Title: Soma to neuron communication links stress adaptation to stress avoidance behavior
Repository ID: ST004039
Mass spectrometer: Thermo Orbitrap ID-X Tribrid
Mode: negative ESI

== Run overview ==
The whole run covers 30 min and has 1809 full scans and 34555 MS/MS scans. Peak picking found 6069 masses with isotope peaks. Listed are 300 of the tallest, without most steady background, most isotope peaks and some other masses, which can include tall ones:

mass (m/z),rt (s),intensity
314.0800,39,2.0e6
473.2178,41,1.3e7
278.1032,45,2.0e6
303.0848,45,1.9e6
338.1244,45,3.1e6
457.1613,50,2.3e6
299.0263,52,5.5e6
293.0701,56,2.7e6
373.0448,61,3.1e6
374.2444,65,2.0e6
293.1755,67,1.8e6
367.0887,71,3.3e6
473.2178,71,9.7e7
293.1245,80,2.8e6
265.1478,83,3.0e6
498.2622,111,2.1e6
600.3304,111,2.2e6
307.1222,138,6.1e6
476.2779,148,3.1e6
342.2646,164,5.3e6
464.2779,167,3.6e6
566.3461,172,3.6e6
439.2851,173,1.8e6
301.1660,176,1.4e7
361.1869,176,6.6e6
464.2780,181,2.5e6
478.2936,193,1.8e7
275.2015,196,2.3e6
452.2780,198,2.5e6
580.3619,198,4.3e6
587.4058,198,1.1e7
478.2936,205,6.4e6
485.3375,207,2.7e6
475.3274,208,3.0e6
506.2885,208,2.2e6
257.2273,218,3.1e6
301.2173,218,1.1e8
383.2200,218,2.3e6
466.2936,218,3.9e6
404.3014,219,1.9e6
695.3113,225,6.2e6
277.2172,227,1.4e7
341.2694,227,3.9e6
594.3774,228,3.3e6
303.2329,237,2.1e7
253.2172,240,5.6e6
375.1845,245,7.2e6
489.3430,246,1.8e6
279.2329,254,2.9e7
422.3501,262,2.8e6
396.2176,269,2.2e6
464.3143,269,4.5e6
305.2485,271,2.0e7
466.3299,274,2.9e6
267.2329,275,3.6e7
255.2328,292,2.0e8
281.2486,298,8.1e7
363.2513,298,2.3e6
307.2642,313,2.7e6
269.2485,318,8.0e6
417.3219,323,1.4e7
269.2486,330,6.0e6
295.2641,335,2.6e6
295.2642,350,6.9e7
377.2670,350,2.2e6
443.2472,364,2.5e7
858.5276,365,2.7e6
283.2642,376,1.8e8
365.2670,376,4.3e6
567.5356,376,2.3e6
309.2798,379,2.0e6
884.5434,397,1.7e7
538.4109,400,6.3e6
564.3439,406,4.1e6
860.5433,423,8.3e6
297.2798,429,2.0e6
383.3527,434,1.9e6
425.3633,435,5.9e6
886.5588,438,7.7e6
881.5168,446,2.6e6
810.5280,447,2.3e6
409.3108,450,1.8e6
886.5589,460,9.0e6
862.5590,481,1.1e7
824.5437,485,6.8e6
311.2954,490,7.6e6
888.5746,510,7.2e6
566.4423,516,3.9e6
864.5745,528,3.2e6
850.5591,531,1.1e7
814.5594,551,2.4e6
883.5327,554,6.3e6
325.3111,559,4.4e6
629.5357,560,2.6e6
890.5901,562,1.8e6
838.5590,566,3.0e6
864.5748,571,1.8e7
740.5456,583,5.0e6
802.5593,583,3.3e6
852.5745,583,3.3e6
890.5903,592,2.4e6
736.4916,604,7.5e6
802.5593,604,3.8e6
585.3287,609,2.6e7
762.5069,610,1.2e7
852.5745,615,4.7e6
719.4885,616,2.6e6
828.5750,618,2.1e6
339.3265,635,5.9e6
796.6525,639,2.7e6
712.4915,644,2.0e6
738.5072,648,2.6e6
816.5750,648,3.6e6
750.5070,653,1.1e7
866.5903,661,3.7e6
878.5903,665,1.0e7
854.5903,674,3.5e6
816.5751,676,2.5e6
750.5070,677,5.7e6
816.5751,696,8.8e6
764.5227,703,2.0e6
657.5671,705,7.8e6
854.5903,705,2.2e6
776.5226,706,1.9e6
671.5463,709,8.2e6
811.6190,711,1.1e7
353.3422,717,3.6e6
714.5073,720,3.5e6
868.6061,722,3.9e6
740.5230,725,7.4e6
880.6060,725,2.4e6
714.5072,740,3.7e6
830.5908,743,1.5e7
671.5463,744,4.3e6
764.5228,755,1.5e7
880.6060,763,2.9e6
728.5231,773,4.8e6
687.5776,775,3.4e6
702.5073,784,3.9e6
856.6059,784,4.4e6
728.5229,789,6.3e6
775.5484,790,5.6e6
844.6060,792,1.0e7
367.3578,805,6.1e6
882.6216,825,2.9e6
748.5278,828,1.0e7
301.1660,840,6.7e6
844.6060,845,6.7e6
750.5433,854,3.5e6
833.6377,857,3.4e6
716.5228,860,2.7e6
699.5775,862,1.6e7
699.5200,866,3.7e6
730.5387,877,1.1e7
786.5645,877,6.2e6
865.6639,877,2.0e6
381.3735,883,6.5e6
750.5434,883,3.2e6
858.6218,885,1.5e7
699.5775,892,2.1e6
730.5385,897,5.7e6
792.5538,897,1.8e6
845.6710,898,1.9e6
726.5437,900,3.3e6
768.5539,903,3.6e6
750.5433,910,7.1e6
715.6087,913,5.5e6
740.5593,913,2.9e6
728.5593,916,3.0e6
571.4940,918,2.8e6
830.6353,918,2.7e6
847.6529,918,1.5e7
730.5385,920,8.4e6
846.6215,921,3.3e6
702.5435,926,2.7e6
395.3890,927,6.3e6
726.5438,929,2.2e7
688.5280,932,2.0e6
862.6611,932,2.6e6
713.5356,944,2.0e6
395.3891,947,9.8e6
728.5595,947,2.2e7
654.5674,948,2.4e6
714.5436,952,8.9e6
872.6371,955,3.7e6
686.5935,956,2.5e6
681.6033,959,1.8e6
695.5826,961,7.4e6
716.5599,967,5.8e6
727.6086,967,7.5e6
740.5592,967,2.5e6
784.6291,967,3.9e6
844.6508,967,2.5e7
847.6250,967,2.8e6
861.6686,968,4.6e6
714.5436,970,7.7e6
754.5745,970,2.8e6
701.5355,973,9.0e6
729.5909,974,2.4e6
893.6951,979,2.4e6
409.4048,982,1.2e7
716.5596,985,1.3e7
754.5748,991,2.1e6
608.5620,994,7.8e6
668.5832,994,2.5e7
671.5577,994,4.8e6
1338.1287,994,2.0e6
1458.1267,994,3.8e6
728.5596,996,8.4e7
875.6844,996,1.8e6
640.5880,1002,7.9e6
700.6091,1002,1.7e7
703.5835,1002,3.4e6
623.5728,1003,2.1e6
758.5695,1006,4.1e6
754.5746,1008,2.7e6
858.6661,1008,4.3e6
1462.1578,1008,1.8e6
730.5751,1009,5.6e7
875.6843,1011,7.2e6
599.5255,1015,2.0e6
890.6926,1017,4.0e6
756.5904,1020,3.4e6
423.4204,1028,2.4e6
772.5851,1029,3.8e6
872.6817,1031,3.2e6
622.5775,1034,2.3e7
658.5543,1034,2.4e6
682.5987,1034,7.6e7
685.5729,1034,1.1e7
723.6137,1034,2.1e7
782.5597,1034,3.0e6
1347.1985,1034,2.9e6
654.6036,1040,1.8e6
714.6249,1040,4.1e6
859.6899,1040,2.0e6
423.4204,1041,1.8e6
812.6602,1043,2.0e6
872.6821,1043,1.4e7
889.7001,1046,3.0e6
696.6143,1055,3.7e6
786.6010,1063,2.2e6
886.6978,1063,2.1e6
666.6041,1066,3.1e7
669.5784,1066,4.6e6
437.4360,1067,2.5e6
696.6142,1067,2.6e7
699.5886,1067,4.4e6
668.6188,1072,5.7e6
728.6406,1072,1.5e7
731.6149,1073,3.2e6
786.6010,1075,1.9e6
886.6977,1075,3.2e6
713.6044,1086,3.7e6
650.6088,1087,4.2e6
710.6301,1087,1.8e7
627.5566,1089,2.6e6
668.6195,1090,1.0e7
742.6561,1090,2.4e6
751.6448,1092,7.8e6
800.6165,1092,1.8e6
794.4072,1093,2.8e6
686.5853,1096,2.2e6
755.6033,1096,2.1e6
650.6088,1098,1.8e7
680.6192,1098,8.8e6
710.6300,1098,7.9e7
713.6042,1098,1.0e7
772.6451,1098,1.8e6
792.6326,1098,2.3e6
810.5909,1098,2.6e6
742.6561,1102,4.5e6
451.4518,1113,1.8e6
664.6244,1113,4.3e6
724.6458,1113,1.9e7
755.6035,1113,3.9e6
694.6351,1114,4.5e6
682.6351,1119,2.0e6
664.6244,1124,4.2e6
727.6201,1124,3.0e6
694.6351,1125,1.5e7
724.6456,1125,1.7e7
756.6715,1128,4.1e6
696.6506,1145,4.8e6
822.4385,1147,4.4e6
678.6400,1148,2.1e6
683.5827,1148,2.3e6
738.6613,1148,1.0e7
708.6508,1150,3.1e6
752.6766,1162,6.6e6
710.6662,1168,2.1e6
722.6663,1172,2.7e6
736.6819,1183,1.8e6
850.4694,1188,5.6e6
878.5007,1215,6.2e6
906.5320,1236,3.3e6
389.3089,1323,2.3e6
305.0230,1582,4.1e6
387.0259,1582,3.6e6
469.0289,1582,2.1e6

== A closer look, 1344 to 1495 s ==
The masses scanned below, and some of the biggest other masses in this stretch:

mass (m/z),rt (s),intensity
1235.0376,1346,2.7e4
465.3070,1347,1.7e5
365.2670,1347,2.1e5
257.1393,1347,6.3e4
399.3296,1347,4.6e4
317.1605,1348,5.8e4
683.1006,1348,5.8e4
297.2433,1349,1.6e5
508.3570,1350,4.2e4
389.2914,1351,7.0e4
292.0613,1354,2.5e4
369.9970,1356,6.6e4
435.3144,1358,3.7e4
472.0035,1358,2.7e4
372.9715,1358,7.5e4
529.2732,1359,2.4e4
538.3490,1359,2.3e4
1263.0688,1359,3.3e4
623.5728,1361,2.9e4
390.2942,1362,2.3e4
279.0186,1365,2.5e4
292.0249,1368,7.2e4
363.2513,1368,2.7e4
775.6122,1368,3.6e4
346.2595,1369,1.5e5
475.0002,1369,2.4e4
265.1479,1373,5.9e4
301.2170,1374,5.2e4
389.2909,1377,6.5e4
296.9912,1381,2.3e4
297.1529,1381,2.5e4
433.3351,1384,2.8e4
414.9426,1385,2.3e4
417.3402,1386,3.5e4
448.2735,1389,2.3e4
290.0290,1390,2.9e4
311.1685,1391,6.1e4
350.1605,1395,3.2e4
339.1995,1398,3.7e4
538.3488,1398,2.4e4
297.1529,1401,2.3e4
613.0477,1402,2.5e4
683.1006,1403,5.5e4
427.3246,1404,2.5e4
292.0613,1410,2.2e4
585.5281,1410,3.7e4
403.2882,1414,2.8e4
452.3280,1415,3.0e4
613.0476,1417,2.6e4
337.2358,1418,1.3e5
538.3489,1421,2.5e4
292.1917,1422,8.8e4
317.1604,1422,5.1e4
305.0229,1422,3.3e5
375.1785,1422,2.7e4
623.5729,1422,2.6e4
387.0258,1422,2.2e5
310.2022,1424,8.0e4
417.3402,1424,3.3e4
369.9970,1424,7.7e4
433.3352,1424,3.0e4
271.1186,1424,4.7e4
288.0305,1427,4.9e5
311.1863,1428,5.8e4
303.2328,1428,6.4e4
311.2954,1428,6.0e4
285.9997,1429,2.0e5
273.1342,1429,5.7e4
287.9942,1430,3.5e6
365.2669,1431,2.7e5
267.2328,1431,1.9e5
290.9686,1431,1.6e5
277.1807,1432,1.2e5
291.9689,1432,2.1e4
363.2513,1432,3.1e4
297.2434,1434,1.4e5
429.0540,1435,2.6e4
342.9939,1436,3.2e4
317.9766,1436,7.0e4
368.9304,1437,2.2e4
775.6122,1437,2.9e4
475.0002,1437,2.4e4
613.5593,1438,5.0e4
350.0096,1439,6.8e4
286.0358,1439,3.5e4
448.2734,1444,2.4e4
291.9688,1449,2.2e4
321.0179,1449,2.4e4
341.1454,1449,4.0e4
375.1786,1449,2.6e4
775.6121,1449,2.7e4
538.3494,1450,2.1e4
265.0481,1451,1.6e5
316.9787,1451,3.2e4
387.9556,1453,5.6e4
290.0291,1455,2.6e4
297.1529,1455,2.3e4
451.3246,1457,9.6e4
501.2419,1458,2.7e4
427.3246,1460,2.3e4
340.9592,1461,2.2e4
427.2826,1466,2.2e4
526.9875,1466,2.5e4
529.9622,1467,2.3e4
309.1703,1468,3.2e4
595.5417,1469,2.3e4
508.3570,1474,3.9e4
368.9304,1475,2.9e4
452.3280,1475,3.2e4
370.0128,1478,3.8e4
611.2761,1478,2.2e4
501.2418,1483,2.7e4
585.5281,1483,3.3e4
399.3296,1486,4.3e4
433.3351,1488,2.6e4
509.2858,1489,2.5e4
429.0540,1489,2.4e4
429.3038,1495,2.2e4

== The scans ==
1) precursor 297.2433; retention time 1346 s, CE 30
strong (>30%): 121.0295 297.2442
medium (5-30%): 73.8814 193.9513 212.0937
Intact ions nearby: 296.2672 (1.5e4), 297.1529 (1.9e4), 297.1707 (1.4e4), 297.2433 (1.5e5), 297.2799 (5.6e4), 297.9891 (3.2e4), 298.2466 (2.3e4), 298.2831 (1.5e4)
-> Ion formula probably C18H33O3-. A better scan would help confirm this. The spectrum may be mixed.

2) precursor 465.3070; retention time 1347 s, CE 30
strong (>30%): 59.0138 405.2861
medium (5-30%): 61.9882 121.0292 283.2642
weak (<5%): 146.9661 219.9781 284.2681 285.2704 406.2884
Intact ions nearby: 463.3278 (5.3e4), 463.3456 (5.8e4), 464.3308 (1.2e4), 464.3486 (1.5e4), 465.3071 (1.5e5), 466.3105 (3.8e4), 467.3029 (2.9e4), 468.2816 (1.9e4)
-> Mass differences fit C2H4O2 to 405.2861.

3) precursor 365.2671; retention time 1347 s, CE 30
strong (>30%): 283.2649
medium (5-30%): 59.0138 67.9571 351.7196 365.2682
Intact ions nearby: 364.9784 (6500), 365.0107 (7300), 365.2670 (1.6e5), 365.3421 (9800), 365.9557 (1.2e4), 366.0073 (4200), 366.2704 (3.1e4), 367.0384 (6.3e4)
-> Ion formula probably C20H38NaO4-. This ion alone may not settle the call.
Assigned peaks:
- 59.0138 = C2H3O2-
- 283.2649 = C18H35O2- loss of C2H3NaO2
- 365.2682 = C20H38NaO4- (precursor)

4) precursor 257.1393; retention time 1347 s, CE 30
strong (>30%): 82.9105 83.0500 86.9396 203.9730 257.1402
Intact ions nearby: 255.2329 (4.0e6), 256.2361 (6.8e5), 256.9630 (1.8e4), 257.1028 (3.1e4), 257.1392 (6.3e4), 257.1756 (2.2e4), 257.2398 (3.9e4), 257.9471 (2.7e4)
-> Ion formula probably C13H21O5-. A better scan would help confirm this. The spectrum may be mixed.

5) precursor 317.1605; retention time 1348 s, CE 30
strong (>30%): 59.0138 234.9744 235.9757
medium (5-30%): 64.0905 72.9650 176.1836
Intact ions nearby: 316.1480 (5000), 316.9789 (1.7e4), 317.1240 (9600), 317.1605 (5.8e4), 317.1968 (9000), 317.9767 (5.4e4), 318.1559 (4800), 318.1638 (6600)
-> Ion formula probably C15H25O7-. A better scan would help confirm this. Some main peaks are unassigned, so the spectrum may be mixed.

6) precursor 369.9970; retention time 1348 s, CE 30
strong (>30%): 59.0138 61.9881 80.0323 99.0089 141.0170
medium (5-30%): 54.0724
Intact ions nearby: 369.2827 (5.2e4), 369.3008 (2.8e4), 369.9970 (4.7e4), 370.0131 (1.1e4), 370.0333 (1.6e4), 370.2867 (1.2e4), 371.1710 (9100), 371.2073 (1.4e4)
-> Likely magnesium adduct ion: MgC16H9NO6Cl-. The spectrum may be mixed.

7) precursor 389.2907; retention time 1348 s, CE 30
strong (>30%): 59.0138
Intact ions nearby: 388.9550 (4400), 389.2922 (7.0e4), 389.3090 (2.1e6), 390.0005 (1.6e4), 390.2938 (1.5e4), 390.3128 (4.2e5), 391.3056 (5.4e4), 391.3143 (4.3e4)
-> Ion formula probably C21H41O6-. The spectrum may be mixed.
Assigned peaks:
- 59.0138 = C2H3O2-

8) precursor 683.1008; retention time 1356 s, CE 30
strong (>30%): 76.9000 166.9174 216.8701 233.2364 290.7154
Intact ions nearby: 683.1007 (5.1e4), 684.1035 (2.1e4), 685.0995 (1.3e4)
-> Likely inorganic or metal-containing ion.

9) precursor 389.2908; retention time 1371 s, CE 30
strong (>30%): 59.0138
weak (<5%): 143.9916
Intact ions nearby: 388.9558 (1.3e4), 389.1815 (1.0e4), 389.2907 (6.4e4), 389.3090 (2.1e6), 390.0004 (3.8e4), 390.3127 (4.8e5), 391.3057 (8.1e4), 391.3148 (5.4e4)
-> Ion formula probably C21H41O6-. The spectrum may be mixed.
Assigned peaks:
- 59.0138 = C2H3O2-

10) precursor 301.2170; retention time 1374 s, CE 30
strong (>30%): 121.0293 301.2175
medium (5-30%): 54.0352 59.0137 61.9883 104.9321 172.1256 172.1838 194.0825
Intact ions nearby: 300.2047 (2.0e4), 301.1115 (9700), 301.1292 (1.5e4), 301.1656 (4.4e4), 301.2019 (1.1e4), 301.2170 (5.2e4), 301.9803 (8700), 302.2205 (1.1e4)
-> Composition C20H29O2-; not identified further.
Assigned peaks:
- 59.0137 = C2H3O2-
- 121.0293 = C7H5O2-
- 301.2175 = C20H29O2- (precursor)

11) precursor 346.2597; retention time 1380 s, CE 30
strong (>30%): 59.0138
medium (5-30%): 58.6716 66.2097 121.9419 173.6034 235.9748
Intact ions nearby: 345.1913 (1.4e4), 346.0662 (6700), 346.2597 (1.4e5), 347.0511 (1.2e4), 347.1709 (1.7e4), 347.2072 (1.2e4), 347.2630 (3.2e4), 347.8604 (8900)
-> Composition C18H36NO5-; not identified further.
Assigned peaks:
- 59.0138 = C2H3O2-

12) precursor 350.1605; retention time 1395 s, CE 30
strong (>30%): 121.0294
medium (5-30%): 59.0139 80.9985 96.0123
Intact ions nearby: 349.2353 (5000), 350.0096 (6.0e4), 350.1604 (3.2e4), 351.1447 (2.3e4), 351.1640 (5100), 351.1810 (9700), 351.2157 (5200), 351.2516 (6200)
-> Composition C18H24NO6-; not identified further.
Assigned peaks:
- 59.0139 = C2H3O2-
- 80.9985 = C4HO2-
- 121.0294 = C7H5O2-

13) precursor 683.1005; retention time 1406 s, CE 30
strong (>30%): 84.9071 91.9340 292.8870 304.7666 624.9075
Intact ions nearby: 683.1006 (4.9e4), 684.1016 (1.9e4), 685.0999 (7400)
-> Likely inorganic or metal-containing ion.

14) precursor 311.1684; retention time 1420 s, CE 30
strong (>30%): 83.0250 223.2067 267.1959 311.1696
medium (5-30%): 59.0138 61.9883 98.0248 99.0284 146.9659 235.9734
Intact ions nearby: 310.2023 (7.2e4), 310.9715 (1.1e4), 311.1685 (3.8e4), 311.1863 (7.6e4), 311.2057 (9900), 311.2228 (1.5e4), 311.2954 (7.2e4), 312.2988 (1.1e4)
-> Not annotated. The spectrum may be mixed.

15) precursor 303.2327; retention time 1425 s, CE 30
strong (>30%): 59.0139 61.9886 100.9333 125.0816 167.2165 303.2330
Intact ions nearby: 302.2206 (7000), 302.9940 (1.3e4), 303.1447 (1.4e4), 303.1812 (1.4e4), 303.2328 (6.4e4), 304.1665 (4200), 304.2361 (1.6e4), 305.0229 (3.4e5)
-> Ion formula probably C20H31O2-. A better scan would help confirm this. Some main peaks are unassigned, so the spectrum may be mixed.

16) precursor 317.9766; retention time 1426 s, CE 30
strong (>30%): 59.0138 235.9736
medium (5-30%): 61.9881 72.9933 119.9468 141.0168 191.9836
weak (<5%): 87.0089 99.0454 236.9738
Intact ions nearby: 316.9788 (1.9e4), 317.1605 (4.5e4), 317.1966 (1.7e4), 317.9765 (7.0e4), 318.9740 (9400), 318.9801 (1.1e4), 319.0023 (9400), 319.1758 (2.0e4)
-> Likely salt cluster ion: C6H11NO8PNaK-. A better scan would help confirm this.

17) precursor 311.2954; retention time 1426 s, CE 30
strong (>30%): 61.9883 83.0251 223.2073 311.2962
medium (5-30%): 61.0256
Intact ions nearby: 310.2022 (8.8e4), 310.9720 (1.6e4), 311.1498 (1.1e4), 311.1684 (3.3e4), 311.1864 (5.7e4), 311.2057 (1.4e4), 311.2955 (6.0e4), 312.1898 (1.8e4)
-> Ion formula probably C20H39O2-. The spectrum may be mixed.

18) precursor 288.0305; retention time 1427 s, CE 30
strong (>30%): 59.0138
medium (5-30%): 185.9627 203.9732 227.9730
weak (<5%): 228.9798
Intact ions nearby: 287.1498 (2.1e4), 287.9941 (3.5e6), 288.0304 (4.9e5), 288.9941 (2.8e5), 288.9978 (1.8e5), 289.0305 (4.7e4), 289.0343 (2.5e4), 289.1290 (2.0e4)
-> Ranked ion formulas (unconfirmed): C7H15NO7PS-, score 0.13. The spectrum may be mixed.

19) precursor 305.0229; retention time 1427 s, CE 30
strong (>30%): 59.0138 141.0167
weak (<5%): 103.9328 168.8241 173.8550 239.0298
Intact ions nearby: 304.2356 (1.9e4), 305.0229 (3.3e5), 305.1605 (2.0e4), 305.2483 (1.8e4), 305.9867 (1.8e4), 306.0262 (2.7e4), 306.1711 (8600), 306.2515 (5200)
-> Likely salt cluster ion: C8H12O8Na3-. A better scan would help confirm this.

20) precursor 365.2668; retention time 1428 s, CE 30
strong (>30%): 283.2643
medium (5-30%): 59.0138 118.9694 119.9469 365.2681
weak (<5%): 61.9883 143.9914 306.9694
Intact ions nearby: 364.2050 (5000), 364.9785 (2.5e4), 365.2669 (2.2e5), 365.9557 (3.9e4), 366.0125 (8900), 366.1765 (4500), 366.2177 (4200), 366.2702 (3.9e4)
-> Ion formula probably C20H38NaO4-. This ion alone may not settle the call.
Assigned peaks:
- 59.0138 = C2H3O2-
- 283.2643 = C18H35O2- loss of C2H3NaO2
- 365.2681 = C20H38NaO4- (precursor)

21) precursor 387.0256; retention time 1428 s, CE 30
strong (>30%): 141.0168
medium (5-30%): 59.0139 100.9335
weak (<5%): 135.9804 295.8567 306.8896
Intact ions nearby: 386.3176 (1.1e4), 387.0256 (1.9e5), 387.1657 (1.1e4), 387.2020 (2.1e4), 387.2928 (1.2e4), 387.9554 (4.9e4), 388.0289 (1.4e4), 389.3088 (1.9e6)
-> Likely salt cluster ion: C10H15O10Na4-.

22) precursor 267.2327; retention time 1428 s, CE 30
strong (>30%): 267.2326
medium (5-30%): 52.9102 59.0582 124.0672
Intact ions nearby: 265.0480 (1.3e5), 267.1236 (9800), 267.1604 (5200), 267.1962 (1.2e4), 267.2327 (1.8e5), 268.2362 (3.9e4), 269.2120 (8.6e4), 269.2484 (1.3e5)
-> Ion formula probably C17H31O2-. A better scan would help confirm this.

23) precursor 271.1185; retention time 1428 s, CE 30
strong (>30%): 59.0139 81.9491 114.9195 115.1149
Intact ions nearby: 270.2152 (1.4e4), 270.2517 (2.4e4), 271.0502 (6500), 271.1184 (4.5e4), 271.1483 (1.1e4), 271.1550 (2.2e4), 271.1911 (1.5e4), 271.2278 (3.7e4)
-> Ion formula probably C13H19O6-. The spectrum may be mixed.

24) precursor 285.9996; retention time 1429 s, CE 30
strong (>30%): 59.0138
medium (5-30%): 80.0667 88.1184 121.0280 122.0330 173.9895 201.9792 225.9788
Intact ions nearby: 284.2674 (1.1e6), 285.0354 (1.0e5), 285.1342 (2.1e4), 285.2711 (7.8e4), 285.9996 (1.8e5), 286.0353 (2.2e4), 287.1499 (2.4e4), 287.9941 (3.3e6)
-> Ranked ion formulas (unconfirmed): C6H10ClN3O6P-, score 0.20; C5H10N3O7P2-, score 0.11; C7H10Cl2N3O5-, score 0.08. Mass differences fit C2H4O2 to 225.9788.

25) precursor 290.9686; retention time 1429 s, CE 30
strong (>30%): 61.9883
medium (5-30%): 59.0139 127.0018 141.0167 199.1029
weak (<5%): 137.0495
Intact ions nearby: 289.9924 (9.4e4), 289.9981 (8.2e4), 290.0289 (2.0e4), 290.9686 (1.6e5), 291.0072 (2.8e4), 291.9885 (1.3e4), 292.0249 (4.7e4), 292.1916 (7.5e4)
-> Ranked ion formulas (unconfirmed): C9H2F3N2O4S-, score 0.97.

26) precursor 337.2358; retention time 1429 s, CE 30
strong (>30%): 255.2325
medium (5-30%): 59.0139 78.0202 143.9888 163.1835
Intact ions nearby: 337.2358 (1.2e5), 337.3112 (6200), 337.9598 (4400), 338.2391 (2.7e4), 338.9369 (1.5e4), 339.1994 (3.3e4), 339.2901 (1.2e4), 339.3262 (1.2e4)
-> Ion formula probably C18H34NaO4-. This ion alone may not settle the call.
Assigned peaks:
- 59.0139 = C2H3O2-
- 255.2325 = C16H31O2- loss of C2H3NaO2

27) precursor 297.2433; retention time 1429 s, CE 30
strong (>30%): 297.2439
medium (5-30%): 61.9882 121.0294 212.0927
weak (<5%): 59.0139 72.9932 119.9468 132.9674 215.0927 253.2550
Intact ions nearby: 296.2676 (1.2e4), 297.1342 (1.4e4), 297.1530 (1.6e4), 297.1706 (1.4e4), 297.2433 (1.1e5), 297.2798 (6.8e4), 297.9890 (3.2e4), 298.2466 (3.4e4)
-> Composition C18H33O3-; not identified further. The spectrum may be mixed.

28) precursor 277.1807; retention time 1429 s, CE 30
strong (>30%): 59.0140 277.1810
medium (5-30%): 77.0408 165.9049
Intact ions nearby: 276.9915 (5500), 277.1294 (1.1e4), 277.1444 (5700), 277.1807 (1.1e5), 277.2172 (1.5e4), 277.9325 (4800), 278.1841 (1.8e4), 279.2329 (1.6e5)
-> Composition C17H25O3-; not identified further.

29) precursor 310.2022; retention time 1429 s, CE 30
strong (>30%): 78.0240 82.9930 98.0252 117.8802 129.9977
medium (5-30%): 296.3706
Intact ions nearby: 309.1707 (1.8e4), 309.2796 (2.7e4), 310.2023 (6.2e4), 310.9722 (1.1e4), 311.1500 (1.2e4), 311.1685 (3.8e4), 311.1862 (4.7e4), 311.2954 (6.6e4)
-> Composition C17H28NO4-; not identified further. A better scan would help confirm this. Some main peaks are unassigned, so the spectrum may be mixed.

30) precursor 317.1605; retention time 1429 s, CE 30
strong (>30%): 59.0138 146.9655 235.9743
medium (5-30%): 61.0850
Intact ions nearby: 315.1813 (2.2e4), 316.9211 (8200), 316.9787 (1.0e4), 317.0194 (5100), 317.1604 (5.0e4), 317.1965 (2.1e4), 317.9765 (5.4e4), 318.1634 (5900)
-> Ion formula probably C15H25O7-. A better scan would help confirm this. Some main peaks are unassigned, so the spectrum may be mixed.

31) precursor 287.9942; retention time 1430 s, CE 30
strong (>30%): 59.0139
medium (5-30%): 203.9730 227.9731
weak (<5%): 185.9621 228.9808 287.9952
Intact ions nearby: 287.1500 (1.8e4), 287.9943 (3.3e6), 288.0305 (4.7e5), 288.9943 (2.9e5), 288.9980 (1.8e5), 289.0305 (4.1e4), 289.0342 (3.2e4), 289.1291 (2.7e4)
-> Ranked ion formulas (unconfirmed): C8H8N3O5P2-, score 0.66. Top candidate: [M-H]- of C8H9N3O5P2. Under C8H8N3O5P2-: peaks explained: 227.9731 C6H4N3O3P2-, 203.9730 C4H4N3O3P2-, 59.0139 C2H3O2-. Mass differences fit C2H4O2 to 227.9731.

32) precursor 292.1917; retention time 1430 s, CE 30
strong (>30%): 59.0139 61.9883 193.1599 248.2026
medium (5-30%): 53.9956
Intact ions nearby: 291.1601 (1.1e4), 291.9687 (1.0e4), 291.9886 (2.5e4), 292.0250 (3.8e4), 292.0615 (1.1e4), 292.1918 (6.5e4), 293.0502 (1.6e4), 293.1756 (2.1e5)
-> Ion formula probably C17H26NO3-. This ion alone may not settle the call. The spectrum may be mixed.
Assigned peaks:
- 59.0139 = C2H3O2-
- 193.1599 = C13H21O- loss of C4H5NO2
- 248.2026 = C16H26NO- loss of CO2

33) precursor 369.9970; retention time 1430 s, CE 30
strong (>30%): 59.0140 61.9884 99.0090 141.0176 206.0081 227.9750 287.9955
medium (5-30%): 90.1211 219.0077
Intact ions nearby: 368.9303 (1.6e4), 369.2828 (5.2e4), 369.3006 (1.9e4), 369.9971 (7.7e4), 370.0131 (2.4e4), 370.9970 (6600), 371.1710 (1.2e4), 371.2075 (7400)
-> Likely magnesium adduct ion: MgC16H9NO6Cl-. The spectrum may be mixed.

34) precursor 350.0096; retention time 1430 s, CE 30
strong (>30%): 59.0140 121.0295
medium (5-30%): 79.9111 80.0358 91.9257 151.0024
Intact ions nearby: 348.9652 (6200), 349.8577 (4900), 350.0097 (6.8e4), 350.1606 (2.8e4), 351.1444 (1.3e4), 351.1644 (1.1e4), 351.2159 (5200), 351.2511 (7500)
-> Ranked ion formulas (unconfirmed): C15H10Cl2N3O3-, score 0.19.

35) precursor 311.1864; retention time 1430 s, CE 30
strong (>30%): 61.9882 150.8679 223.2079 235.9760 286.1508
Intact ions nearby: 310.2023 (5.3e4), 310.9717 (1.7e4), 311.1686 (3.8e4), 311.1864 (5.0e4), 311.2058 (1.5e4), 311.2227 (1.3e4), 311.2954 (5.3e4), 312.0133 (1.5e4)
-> Ion formula probably C17H27O5-. A better scan would help confirm this. The spectrum may be mixed.

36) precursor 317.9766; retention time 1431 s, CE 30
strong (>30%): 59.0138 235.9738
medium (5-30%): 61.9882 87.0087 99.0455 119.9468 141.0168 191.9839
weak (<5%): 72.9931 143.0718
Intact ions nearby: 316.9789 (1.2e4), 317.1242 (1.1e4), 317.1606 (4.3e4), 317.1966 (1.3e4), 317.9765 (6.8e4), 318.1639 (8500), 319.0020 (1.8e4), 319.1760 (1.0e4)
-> Likely salt cluster ion: C6H11NO8PNaK-. A better scan would help confirm this.

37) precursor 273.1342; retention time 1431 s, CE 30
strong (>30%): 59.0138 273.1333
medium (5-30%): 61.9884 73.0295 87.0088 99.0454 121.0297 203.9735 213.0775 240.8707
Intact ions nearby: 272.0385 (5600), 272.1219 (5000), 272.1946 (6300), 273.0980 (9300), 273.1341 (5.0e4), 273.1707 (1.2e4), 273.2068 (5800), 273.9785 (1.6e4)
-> Ion formula probably C13H21O6-.
Assigned peaks:
- 59.0138 = C2H3O2-
- 73.0295 = C3H5O2-
- 87.0088 = C3H3O3-
- 99.0454 = C5H7O2-
- 121.0297 = C7H5O2-
- 213.0775 = C10H13O5- loss of C3H8O
- 273.1333 = C13H21O6- (precursor)

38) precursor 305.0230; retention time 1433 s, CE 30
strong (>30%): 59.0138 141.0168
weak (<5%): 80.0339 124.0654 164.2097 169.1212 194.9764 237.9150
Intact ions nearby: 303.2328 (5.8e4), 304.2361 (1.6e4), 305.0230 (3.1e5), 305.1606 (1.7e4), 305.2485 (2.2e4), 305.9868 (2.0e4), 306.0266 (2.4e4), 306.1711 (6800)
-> Likely salt cluster ion: C8H12O8Na3-. A better scan would help confirm this.

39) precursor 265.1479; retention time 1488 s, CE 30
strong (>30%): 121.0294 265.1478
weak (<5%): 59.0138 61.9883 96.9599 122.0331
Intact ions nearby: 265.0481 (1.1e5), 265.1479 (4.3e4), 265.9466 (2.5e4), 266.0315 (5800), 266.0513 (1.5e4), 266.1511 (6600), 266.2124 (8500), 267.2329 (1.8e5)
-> Ranked ion formulas (unconfirmed): C12H25O4S-, score 0.54. Top candidate: [M-H]- of C12H26O4S. The spectrum may be mixed.

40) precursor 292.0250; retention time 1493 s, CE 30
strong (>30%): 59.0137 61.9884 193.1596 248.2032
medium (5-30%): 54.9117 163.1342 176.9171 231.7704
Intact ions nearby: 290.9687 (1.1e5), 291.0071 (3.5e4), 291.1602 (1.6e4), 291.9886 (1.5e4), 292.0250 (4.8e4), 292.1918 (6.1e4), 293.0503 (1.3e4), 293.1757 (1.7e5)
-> Not annotated. The spectrum may be mixed.

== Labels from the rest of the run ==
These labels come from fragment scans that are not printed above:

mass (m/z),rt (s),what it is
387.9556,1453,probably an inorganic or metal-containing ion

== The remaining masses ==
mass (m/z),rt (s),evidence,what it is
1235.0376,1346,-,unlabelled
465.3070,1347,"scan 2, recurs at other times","unlabelled (perhaps background, or a peak's tail)"
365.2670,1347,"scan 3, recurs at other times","tentatively C20H38NaO4- (perhaps background, or a peak's tail)"
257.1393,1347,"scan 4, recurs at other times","tentatively C13H21O5- (the spectrum may be mixed) (perhaps background, or a peak's tail)"
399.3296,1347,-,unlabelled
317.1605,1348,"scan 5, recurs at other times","tentatively C15H25O7- (the spectrum may be mixed) (perhaps background, or a peak's tail)"
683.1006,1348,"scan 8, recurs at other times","probably an inorganic or metal-containing ion (perhaps background, or a peak's tail)"
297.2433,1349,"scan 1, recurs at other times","tentatively C18H33O3- (the spectrum may be mixed) (perhaps background, or a peak's tail)"
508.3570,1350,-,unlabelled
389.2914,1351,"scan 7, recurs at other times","tentatively C21H41O6- (the spectrum may be mixed) (perhaps background, or a peak's tail)"
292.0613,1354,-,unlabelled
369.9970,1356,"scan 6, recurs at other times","probably a magnesium adduct ion (perhaps background, or a peak's tail)"
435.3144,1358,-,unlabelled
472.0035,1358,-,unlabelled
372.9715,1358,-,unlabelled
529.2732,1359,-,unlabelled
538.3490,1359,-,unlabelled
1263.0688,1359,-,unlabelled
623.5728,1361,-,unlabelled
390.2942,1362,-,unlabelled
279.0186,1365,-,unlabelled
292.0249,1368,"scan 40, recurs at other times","unlabelled (perhaps background, or a peak's tail)"
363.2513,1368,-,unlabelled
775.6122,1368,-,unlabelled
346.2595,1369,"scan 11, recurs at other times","C18H36NO5- (perhaps background, or a peak's tail)"
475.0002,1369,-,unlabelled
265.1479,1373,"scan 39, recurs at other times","unlabelled (perhaps background, or a peak's tail)"
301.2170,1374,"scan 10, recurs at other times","C20H29O2- (perhaps background, or a peak's tail)"
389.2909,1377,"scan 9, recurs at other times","tentatively C21H41O6- (the spectrum may be mixed) (perhaps background, or a peak's tail)"
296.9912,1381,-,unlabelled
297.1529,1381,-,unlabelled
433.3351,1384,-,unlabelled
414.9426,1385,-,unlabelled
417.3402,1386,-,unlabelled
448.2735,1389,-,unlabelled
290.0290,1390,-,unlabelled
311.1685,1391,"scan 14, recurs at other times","unlabelled (perhaps background, or a peak's tail)"
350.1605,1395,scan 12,C18H24NO6-
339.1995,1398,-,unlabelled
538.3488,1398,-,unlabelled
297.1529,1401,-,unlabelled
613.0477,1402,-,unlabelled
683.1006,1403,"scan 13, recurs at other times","probably an inorganic or metal-containing ion (perhaps background, or a peak's tail)"
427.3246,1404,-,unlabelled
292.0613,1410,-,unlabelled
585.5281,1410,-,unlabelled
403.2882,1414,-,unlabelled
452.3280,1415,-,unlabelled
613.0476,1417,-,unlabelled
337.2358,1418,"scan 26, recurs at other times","tentatively C18H34NaO4- (perhaps background, or a peak's tail)"
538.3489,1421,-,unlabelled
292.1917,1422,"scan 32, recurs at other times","tentatively C17H26NO3- (the spectrum may be mixed) (perhaps background, or a peak's tail)"
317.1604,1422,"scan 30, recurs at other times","tentatively C15H25O7- (the spectrum may be mixed) (perhaps background, or a peak's tail)"
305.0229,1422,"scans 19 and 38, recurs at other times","probably a salt cluster ion (perhaps background, or a peak's tail)"
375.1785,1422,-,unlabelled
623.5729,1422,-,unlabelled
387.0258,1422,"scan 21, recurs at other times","probably a salt cluster ion (perhaps background, or a peak's tail)"
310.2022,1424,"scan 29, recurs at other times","probably C17H28NO4- (the spectrum may be mixed) (perhaps background, or a peak's tail)"
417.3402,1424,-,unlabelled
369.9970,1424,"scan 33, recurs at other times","probably a magnesium adduct ion (perhaps background, or a peak's tail)"
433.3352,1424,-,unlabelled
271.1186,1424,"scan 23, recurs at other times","tentatively C13H19O6- (the spectrum may be mixed) (perhaps background, or a peak's tail)"
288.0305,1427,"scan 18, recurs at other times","unlabelled (perhaps background, or a peak's tail)"
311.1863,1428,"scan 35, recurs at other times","tentatively C17H27O5- (the spectrum may be mixed) (perhaps background, or a peak's tail)"
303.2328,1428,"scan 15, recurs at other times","tentatively C20H31O2- (the spectrum may be mixed) (perhaps background, or a peak's tail)"
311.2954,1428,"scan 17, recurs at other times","tentatively C20H39O2- (the spectrum may be mixed) (perhaps background, or a peak's tail)"
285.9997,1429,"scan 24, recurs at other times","unlabelled (perhaps background, or a peak's tail)"
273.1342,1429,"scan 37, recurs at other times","tentatively C13H21O6- (perhaps background, or a peak's tail)"
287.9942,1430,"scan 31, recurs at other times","unlabelled (perhaps background, or a peak's tail)"
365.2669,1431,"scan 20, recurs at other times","tentatively C20H38NaO4- (perhaps background, or a peak's tail)"
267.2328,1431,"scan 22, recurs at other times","tentatively C17H31O2- (perhaps background, or a peak's tail)"
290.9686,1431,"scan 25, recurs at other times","unlabelled (perhaps background, or a peak's tail)"
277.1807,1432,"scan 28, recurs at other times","probably C17H25O3- (perhaps background, or a peak's tail)"
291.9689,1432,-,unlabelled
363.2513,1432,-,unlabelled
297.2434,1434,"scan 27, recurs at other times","probably C18H33O3- (the spectrum may be mixed) (perhaps background, or a peak's tail)"
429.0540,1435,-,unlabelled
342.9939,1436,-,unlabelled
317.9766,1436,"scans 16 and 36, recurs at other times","probably a salt cluster ion (perhaps background, or a peak's tail)"
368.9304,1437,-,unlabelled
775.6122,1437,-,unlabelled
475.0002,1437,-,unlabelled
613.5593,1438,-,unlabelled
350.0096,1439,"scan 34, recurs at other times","unlabelled (perhaps background, or a peak's tail)"
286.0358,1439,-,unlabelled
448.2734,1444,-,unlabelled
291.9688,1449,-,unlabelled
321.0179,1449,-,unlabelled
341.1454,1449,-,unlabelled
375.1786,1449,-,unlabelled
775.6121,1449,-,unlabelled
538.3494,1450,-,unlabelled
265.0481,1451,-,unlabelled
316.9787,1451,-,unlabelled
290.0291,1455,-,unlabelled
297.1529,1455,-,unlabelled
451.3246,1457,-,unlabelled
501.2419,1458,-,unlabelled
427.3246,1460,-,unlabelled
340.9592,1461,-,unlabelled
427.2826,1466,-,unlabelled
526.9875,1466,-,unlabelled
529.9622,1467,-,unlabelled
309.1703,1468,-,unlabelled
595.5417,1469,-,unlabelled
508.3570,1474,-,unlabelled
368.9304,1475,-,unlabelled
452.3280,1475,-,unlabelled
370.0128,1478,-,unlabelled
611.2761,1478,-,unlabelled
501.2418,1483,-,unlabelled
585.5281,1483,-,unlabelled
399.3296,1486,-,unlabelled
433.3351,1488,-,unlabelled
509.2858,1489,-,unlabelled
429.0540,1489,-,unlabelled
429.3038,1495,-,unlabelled